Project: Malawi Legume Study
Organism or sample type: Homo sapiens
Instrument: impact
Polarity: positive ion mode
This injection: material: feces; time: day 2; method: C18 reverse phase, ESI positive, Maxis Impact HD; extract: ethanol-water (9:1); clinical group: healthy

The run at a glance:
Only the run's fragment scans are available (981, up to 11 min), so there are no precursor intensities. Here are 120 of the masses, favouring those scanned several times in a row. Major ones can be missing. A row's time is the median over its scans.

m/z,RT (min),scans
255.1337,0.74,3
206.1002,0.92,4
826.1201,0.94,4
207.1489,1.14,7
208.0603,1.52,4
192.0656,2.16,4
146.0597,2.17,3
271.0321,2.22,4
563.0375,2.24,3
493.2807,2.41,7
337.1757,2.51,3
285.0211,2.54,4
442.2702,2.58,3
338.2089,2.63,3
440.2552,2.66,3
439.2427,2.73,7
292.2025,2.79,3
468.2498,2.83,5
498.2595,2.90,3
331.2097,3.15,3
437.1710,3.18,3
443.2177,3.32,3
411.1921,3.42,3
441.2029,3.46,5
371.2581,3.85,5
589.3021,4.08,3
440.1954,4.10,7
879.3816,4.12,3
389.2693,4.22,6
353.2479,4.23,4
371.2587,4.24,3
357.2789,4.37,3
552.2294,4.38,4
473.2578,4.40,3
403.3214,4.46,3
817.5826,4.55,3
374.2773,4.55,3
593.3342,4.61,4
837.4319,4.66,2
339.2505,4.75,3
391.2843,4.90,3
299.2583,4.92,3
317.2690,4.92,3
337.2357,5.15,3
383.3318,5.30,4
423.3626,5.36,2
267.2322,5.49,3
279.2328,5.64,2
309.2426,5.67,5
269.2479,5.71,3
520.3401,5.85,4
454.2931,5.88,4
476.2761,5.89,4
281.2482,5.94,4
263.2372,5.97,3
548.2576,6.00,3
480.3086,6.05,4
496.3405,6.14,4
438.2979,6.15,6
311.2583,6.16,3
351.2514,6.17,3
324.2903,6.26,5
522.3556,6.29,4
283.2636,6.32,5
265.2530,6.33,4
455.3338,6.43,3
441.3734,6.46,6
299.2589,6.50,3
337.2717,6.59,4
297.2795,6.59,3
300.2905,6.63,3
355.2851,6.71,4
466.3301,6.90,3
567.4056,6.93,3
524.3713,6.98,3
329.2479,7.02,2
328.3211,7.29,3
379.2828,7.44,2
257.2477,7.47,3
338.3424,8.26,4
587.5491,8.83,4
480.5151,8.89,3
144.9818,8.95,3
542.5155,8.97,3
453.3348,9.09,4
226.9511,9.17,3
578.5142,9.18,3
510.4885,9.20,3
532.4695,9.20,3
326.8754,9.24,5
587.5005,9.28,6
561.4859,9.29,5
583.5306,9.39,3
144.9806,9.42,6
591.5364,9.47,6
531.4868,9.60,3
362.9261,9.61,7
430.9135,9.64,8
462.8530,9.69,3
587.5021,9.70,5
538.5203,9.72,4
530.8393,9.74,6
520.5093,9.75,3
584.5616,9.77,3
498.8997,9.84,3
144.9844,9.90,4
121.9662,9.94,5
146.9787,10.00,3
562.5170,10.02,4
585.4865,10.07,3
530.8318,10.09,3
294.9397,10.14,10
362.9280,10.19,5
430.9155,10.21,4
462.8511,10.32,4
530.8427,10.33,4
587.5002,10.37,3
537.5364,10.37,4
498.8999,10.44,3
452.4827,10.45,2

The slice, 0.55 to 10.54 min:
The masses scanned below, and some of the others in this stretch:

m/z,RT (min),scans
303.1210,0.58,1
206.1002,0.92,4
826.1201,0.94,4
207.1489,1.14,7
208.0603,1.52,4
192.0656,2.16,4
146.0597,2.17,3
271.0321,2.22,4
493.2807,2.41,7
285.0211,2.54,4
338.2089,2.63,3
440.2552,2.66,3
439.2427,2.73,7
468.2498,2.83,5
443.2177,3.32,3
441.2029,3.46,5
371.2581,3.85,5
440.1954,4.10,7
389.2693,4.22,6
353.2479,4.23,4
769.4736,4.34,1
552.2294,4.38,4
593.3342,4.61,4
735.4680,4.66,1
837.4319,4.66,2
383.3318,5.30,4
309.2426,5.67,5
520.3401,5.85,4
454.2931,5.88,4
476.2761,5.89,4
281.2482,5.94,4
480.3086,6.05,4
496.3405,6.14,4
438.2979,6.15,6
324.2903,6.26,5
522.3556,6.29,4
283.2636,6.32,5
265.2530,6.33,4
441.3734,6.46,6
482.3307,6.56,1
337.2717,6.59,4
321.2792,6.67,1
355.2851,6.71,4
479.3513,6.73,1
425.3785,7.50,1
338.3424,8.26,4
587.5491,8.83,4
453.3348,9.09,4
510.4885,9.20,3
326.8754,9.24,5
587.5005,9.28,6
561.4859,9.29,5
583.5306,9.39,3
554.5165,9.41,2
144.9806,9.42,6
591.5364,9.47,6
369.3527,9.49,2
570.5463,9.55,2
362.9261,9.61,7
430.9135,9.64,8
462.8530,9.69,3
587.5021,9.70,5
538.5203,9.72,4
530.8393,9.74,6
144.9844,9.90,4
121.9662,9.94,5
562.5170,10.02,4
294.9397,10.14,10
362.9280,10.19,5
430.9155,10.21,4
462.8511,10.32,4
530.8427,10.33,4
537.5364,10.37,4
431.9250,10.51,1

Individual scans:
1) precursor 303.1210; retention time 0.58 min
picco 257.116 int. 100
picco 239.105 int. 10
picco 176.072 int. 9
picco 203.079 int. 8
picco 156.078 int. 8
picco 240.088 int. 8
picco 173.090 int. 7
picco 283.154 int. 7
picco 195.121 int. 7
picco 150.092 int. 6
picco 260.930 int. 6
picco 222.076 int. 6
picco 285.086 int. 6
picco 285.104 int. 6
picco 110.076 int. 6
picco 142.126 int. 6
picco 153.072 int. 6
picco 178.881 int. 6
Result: Tentative composition C15H20NaO5+. A better scan would help confirm this. Estimated probability 0.72.
Peak assignments:
- 239.105 = C14H16NaO2+
- 257.116 = C14H18NaO3+

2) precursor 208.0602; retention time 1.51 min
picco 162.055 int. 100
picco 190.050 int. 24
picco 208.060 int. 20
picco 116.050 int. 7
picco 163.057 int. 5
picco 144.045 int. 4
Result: Ion C10H10NO4+, likely [M+H]+ of C10H9NO4; structure open. Estimated probability 0.96.
Peak assignments:
- 116.050 = C8H6N+
- 144.045 = C9H6NO+
- 162.055 = C9H8NO2+
- 190.050 = C10H8NO3+
- 208.060 = precursor
Ranked candidates for C10H9NO4 [M+H]+:
- 2-(6-hydroxy-2-oxo-1,3-dihydroindol-3-yl)acetic acid, O=C(O)CC1C(=O)Nc2cc(O)ccc21, p=8%
- 2-(7-hydroxy-2-oxo-1,3-dihydroindol-3-yl)acetic acid, O=C(O)CC1C(=O)Nc2c(O)cccc21, p=7%
- 2-(5-hydroxy-2-oxo-1,3-dihydroindol-3-yl)acetic acid, O=C(O)CC1C(=O)Nc2ccc(O)cc21 (in silico), p=5%
- something else, p=80%

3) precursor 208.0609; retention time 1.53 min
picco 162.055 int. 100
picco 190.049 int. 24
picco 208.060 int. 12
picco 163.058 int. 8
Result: Ion C10H10NO4+, likely [M+H]+ of C10H9NO4; structure open. Estimated probability 0.98.
Peak assignments:
- 162.055 = C9H8NO2+
- 190.049 = C10H8NO3+
- 208.060 = precursor
Ranked candidates for C10H9NO4 [M+H]+:
- 2-(6-hydroxy-2-oxo-1,3-dihydroindol-3-yl)acetic acid, O=C(O)CC1C(=O)Nc2cc(O)ccc21, p=8%
- 2-(7-hydroxy-2-oxo-1,3-dihydroindol-3-yl)acetic acid, O=C(O)CC1C(=O)Nc2c(O)cccc21, p=7%
- 2-(5-hydroxy-2-oxo-1,3-dihydroindol-3-yl)acetic acid, O=C(O)CC1C(=O)Nc2ccc(O)cc21 (in silico), p=5%
- something else, p=80%

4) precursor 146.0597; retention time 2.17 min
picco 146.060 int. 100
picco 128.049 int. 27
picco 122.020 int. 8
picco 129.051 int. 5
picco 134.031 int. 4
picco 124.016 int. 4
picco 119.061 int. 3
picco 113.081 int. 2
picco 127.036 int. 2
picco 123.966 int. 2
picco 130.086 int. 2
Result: Composition C9H8NO+; not identified further. May be an in-source fragment. Estimated probability 1.00.
Peak assignments:
- 128.049 = C9H6N+
- 146.060 = precursor

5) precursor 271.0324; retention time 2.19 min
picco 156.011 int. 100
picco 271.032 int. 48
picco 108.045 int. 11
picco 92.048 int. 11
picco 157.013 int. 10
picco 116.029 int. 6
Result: [M+H]+, C9H10N4O2S2, Cc1nnc(NS(=O)(=O)c2ccc(N)cc2)s1, sulfamethizole [level 2] Stereochemistry is not determined.
Peak assignments:
- 108.045 = C6H6NO+
- 156.011 = C6H6NO2S+
- 271.032 = precursor

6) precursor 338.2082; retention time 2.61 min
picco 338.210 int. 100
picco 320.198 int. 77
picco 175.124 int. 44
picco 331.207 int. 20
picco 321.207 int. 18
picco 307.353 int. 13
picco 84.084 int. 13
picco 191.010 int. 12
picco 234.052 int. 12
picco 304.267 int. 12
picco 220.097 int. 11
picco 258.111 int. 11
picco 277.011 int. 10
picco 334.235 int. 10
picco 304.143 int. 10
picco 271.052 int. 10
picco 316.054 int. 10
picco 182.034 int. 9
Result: Tentative composition C20H29NNaO2+. This ion alone may not settle the call.

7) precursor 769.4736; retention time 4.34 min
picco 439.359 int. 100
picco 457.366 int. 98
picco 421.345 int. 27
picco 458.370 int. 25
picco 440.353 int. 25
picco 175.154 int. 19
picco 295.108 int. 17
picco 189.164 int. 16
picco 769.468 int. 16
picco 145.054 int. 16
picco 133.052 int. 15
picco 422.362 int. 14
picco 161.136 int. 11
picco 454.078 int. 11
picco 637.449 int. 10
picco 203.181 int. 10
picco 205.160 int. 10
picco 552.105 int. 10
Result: Tentative composition C41H69O13+. Estimated probability 0.89.
Peak assignments:
- 189.164 = C14H21+
- 205.160 = C14H21O+
- 421.345 = C30H45O+
- 439.359 = C30H47O2+
- 457.366 = C30H49O3+
- 769.468 = precursor

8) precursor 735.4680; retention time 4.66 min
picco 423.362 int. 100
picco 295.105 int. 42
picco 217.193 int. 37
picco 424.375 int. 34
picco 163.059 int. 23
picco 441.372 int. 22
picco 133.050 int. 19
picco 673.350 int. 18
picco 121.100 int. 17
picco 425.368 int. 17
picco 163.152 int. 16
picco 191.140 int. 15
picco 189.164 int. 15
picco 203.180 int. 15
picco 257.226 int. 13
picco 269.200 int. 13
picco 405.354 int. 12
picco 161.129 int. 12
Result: Tentative composition C41H67O11+. A better scan would help confirm this.

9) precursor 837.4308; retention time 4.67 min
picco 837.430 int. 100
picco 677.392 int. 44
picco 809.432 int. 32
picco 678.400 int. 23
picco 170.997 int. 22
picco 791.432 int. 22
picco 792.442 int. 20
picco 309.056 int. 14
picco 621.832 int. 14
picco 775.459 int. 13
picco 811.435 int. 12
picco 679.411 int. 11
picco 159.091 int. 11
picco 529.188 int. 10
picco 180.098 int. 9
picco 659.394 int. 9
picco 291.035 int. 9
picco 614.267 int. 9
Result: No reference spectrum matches. No confident formula. Neutral losses: CO to 809.432. Fragments with one fitting formula: 159.091 C10H11N2+.

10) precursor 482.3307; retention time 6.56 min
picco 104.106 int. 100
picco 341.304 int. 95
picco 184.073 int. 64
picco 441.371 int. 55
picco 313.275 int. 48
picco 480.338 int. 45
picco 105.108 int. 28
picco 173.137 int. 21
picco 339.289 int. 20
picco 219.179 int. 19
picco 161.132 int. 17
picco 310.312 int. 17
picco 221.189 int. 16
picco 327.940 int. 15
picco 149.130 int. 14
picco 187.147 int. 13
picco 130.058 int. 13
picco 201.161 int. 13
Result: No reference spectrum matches. Tentative formulas, best first: C27H48NO4S+, score 0.48. Fragments with one fitting formula: 161.132 C12H17+, 104.106 C5H14NO+.

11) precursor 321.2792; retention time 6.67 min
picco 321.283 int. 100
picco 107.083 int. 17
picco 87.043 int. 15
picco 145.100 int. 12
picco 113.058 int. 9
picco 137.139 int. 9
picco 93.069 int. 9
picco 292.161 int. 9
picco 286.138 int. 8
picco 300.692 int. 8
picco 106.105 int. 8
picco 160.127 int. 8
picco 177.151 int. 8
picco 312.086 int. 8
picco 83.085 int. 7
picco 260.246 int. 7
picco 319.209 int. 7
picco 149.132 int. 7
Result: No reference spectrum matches. No confident formula. Fragments with one fitting formula: 149.132 C11H17+, 83.085 C6H11+.

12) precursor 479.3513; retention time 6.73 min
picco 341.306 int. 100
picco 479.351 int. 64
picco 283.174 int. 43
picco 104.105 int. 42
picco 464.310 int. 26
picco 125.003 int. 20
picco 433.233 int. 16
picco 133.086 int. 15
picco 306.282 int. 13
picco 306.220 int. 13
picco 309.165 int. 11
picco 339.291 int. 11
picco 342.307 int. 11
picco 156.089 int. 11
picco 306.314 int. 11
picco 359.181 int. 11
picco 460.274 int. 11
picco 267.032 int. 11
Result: Tentative composition C30H48NaO3+. A better scan would help confirm this. Some main peaks are unassigned, so the spectrum may be mixed.

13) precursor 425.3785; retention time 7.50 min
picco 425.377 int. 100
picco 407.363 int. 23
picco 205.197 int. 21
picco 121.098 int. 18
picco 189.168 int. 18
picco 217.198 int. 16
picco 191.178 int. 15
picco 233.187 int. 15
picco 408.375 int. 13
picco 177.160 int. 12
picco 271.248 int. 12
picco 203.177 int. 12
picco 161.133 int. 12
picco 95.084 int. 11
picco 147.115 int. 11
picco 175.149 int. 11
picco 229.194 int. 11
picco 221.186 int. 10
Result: Composition C30H49O+; not identified further.

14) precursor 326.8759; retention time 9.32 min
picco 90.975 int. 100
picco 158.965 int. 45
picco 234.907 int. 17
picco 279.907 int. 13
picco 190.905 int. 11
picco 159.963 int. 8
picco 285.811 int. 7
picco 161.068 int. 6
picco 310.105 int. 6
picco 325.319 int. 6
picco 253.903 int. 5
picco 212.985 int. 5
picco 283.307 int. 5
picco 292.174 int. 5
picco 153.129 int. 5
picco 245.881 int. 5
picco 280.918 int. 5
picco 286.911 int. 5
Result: Reads as salt cluster ion (C2H4O4Cl2F3Na3K+). A better scan would help confirm this. Estimated probability 0.93.

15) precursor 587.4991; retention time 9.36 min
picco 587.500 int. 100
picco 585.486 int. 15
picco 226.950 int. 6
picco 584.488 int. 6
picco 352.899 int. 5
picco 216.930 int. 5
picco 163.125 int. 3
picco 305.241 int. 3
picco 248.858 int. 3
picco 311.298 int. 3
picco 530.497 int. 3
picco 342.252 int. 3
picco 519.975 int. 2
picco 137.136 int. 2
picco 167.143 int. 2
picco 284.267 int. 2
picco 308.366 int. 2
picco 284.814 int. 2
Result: Tentative composition C36H68NaO4+. A better scan would help confirm this.

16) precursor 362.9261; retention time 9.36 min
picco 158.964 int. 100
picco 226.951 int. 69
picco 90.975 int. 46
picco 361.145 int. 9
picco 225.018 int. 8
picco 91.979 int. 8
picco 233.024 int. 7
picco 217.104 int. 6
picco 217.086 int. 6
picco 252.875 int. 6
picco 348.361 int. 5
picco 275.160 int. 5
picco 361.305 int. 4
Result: Likely salt cluster ion. Estimated probability 0.80.

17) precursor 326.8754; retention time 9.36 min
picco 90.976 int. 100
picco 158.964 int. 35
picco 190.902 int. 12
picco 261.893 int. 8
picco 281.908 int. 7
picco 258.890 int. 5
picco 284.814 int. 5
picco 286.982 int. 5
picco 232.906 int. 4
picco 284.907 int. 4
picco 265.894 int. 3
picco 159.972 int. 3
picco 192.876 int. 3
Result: Reads as salt cluster ion (C2H6O6Cl2Na4K+). Estimated probability 0.97.

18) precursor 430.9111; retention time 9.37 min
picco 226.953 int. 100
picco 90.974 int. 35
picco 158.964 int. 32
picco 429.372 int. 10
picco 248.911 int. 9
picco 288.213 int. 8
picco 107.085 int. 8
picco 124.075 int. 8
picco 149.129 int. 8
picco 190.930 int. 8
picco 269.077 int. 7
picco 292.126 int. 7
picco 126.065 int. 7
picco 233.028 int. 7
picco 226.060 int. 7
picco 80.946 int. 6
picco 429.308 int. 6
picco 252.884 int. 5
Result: Likely salt cluster ion. Estimated probability 0.80.

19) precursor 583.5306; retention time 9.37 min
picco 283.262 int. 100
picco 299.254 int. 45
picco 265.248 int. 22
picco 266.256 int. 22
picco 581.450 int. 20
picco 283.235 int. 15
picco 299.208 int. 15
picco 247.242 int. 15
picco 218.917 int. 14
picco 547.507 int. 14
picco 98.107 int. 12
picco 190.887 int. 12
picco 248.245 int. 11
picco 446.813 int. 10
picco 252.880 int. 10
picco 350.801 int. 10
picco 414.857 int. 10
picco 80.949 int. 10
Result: Tentative composition C36H71O5+. Some main peaks are unassigned, so the spectrum may be mixed.

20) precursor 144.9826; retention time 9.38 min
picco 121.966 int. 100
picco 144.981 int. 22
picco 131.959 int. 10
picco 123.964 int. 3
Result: Likely inorganic or metal-containing ion. Estimated probability 0.80.

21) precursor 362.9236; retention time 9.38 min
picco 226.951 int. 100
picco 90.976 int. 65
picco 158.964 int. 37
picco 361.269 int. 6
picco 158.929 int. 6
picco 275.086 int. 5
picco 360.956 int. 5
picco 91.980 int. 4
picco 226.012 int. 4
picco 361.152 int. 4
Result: Likely salt cluster ion. Estimated probability 0.80.

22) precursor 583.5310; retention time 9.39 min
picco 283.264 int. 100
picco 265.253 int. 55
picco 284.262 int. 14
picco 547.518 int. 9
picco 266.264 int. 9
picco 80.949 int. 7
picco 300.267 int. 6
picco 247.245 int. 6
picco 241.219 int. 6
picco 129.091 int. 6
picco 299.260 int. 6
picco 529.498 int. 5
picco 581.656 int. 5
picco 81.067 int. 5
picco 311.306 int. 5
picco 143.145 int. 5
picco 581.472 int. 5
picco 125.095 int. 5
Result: Composition C36H71O5+; not identified further. A better scan would help confirm this. Estimated probability 0.93.
Peak assignments:
- 125.095 = C8H13O+
- 129.091 = C7H13O2+
- 265.253 = C18H33O+
- 283.264 = C18H35O2+
- 299.260 = C18H35O3+
- 529.498 = C36H65O2+
Ranked candidates for C36H70O5 [M+H]+:
- 12-(7-hydroxyoctadecanoyloxy)octadecanoic acid, CCCCCCCCCCCC(O)CCCCCC(=O)OC(CCCCCC)CCCCCCCCCCC(=O)O, p=13%
- 12-(12-hydroxyoctadecanoyloxy)octadecanoic acid, CCCCCCC(O)CCCCCCCCCCC(=O)OC(CCCCCC)CCCCCCCCCCC(=O)O, p=11%
- something else, p=76%

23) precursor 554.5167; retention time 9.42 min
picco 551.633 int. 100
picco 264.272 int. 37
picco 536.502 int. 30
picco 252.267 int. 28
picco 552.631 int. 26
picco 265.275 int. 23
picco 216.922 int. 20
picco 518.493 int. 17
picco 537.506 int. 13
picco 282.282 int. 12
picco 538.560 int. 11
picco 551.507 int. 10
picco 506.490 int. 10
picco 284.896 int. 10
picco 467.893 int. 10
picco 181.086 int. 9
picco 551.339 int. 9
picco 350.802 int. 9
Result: Tentative composition C34H68NO4+. Some main peaks are unassigned, so the spectrum may be mixed.

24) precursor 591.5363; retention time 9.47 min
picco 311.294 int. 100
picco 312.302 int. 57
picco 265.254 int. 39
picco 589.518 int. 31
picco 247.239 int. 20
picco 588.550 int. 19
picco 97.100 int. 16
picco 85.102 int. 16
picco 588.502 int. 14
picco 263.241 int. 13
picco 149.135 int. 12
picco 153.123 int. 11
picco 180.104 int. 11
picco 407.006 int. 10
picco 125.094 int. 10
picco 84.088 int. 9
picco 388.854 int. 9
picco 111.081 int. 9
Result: Composition C38H71O4+; not identified further. Estimated probability 0.95.
Peak assignments:
- 85.102 = C6H13+
- 97.100 = C7H13+
- 111.081 = C7H11O+
- 265.254 = C18H33O+
- 311.294 = C20H39O2+
Ranked candidates for C38H70O4 [M+H]+:
- Polyoxyethylene dioleate, CCCCCCCCC=CCCCCCCCC(=O)OCCOC(=O)CCCCCCCC=CCCCCCCCC, p=25%
- 2-[(Z)-octadec-9-enoyl]oxyicos-12-enoic acid, CCCCCCCC=CCCCCCCCCCC(OC(=O)CCCCCCCC=CCCCCCCCC)C(=O)O, p=8%
- 3-octadec-9-enoyloxyicos-11-enoic acid, CCCCCCCCC=CCCCCCCCC(=O)OC(CCCCCCCC=CCCCCCCCC)CC(=O)O, p=6%
- Coixenolide, CCCCCCC=CCCCCCCCCCC(=O)OC(C)C(C)OC(=O)CCCCCCCC=CCCCCCC, p=5%
- 3-[(11Z,14Z)-icosa-11,14-dienoyl]oxyoctadecanoic acid, CCCCCC=CCC=CCCCCCCCCCC(=O)OC(CCCCCCCCCCCCCCC)CC(=O)O, p=4%
- something else, p=52%

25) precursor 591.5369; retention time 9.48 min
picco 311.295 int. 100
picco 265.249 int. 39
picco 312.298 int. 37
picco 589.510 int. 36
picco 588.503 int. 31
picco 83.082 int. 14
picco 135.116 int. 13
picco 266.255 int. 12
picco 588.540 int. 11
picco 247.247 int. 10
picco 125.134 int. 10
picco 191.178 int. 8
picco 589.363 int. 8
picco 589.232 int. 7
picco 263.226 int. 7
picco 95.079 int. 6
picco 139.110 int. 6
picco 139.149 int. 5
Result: Composition C38H71O4+; not identified further. A better scan would help confirm this. Some main peaks are unassigned, so the spectrum may be mixed.

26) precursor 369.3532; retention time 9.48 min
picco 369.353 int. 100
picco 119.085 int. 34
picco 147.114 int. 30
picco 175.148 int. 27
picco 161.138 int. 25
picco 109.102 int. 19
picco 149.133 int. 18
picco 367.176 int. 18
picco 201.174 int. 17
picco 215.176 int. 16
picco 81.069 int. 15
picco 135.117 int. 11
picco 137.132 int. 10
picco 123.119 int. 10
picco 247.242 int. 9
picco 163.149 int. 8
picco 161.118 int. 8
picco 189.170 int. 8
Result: Tentative composition C27H45+.

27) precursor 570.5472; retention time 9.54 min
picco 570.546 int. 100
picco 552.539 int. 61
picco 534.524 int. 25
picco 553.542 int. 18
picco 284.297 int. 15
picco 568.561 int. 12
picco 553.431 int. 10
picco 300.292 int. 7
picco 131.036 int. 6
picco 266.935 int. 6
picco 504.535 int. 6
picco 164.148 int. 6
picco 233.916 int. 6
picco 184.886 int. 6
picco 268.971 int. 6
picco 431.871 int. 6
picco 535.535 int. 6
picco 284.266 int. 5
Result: Tentative composition C35H72NO4+. Estimated probability 0.80.
Peak assignments:
- 284.297 = C18H38NO+
- 534.524 = C35H68NO2+
- 552.539 = C35H70NO3+
- 570.546 = precursor

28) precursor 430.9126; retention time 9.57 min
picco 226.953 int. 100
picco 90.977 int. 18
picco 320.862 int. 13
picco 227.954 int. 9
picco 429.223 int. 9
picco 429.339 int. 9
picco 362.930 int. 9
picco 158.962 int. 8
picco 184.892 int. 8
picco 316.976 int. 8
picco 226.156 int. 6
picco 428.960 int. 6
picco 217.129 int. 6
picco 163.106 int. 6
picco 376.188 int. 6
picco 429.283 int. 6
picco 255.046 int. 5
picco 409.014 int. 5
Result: Likely salt cluster ion. A better scan would help confirm this. Estimated probability 0.77.

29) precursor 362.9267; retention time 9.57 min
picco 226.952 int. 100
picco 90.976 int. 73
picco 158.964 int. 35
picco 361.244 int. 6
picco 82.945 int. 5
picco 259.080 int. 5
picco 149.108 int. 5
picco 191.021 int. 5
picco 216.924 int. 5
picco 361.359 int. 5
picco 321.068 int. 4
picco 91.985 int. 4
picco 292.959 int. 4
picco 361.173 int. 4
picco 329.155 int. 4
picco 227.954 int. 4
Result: Likely salt cluster ion. Estimated probability 0.80.

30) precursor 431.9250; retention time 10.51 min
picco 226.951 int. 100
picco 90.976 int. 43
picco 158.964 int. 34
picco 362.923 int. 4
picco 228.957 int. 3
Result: Likely inorganic or metal-containing ion. Estimated probability 0.80.

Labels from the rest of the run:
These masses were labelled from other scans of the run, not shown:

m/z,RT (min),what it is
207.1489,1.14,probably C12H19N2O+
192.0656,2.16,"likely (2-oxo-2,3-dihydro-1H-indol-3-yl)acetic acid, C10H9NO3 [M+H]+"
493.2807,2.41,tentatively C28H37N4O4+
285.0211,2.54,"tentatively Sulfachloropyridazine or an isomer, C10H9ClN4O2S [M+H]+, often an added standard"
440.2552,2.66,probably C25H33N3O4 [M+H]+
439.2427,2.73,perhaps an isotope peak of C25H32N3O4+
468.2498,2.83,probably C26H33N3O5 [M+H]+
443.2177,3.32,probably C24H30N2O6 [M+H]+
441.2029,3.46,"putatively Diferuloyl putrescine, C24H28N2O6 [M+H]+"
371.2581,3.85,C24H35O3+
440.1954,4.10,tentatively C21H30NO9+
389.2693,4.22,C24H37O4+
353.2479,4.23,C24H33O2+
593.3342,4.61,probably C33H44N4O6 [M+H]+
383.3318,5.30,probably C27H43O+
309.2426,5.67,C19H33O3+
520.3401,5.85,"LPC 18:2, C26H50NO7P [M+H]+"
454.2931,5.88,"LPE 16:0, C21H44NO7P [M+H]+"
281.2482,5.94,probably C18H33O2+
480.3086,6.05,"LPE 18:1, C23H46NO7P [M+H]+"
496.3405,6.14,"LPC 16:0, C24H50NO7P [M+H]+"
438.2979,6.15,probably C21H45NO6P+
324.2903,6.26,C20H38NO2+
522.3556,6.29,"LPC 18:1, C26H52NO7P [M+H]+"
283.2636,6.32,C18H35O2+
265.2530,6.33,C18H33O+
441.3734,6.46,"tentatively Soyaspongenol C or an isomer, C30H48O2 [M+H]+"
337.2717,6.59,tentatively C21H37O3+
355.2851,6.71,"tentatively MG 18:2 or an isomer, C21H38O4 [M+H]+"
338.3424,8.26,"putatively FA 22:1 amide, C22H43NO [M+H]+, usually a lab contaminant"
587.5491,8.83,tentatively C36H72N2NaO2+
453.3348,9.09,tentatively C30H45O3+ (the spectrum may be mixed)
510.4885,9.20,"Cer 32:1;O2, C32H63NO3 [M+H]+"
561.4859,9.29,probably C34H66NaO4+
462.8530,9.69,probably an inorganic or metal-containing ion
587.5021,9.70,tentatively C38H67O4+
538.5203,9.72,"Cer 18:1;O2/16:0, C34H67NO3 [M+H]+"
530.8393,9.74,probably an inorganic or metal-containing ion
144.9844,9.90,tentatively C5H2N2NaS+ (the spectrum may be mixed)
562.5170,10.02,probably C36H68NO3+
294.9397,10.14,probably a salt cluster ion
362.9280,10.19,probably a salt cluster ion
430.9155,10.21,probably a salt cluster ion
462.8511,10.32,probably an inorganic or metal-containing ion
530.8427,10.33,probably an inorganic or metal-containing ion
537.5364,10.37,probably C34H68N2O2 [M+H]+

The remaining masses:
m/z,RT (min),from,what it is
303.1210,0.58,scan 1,tentatively C15H20NaO5+
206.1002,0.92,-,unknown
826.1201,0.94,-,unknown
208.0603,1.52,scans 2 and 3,probably C10H9NO4 [M+H]+
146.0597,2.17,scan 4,C9H8NO+
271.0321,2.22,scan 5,"putatively sulfamethizole, C9H10N4O2S2 [M+H]+, often an added standard"
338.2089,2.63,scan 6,tentatively C20H29NNaO2+
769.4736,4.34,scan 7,tentatively C41H69O13+
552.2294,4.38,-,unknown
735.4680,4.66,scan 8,tentatively C41H67O11+
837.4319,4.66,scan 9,unknown
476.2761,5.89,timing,probably [M+Na]+ of the molecule that gives 454.2931 (LPE 16:0)
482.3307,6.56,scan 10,unknown
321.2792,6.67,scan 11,unknown
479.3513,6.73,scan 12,tentatively C30H48NaO3+ (the spectrum may be mixed)
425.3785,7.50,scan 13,probably C30H49O+
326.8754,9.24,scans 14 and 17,probably a salt cluster ion
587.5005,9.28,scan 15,tentatively C36H68NaO4+
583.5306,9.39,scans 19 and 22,tentatively C36H71O5+ (the spectrum may be mixed)
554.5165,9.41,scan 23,tentatively C34H68NO4+ (the spectrum may be mixed)
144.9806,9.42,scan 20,probably an inorganic or metal-containing ion
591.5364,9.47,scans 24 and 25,C38H71O4+
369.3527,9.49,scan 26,tentatively C27H45+
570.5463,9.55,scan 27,tentatively C35H72NO4+
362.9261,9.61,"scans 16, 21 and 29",probably a salt cluster ion
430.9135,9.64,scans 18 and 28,probably a salt cluster ion
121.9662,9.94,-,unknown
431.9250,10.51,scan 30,probably an inorganic or metal-containing ion

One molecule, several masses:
- At 5.88 min, 2 masses probably come from one molecule, LPE 16:0 (C21H44NO7P): 454.2931 [M+H]+ and 476.2761 [M+Na]+.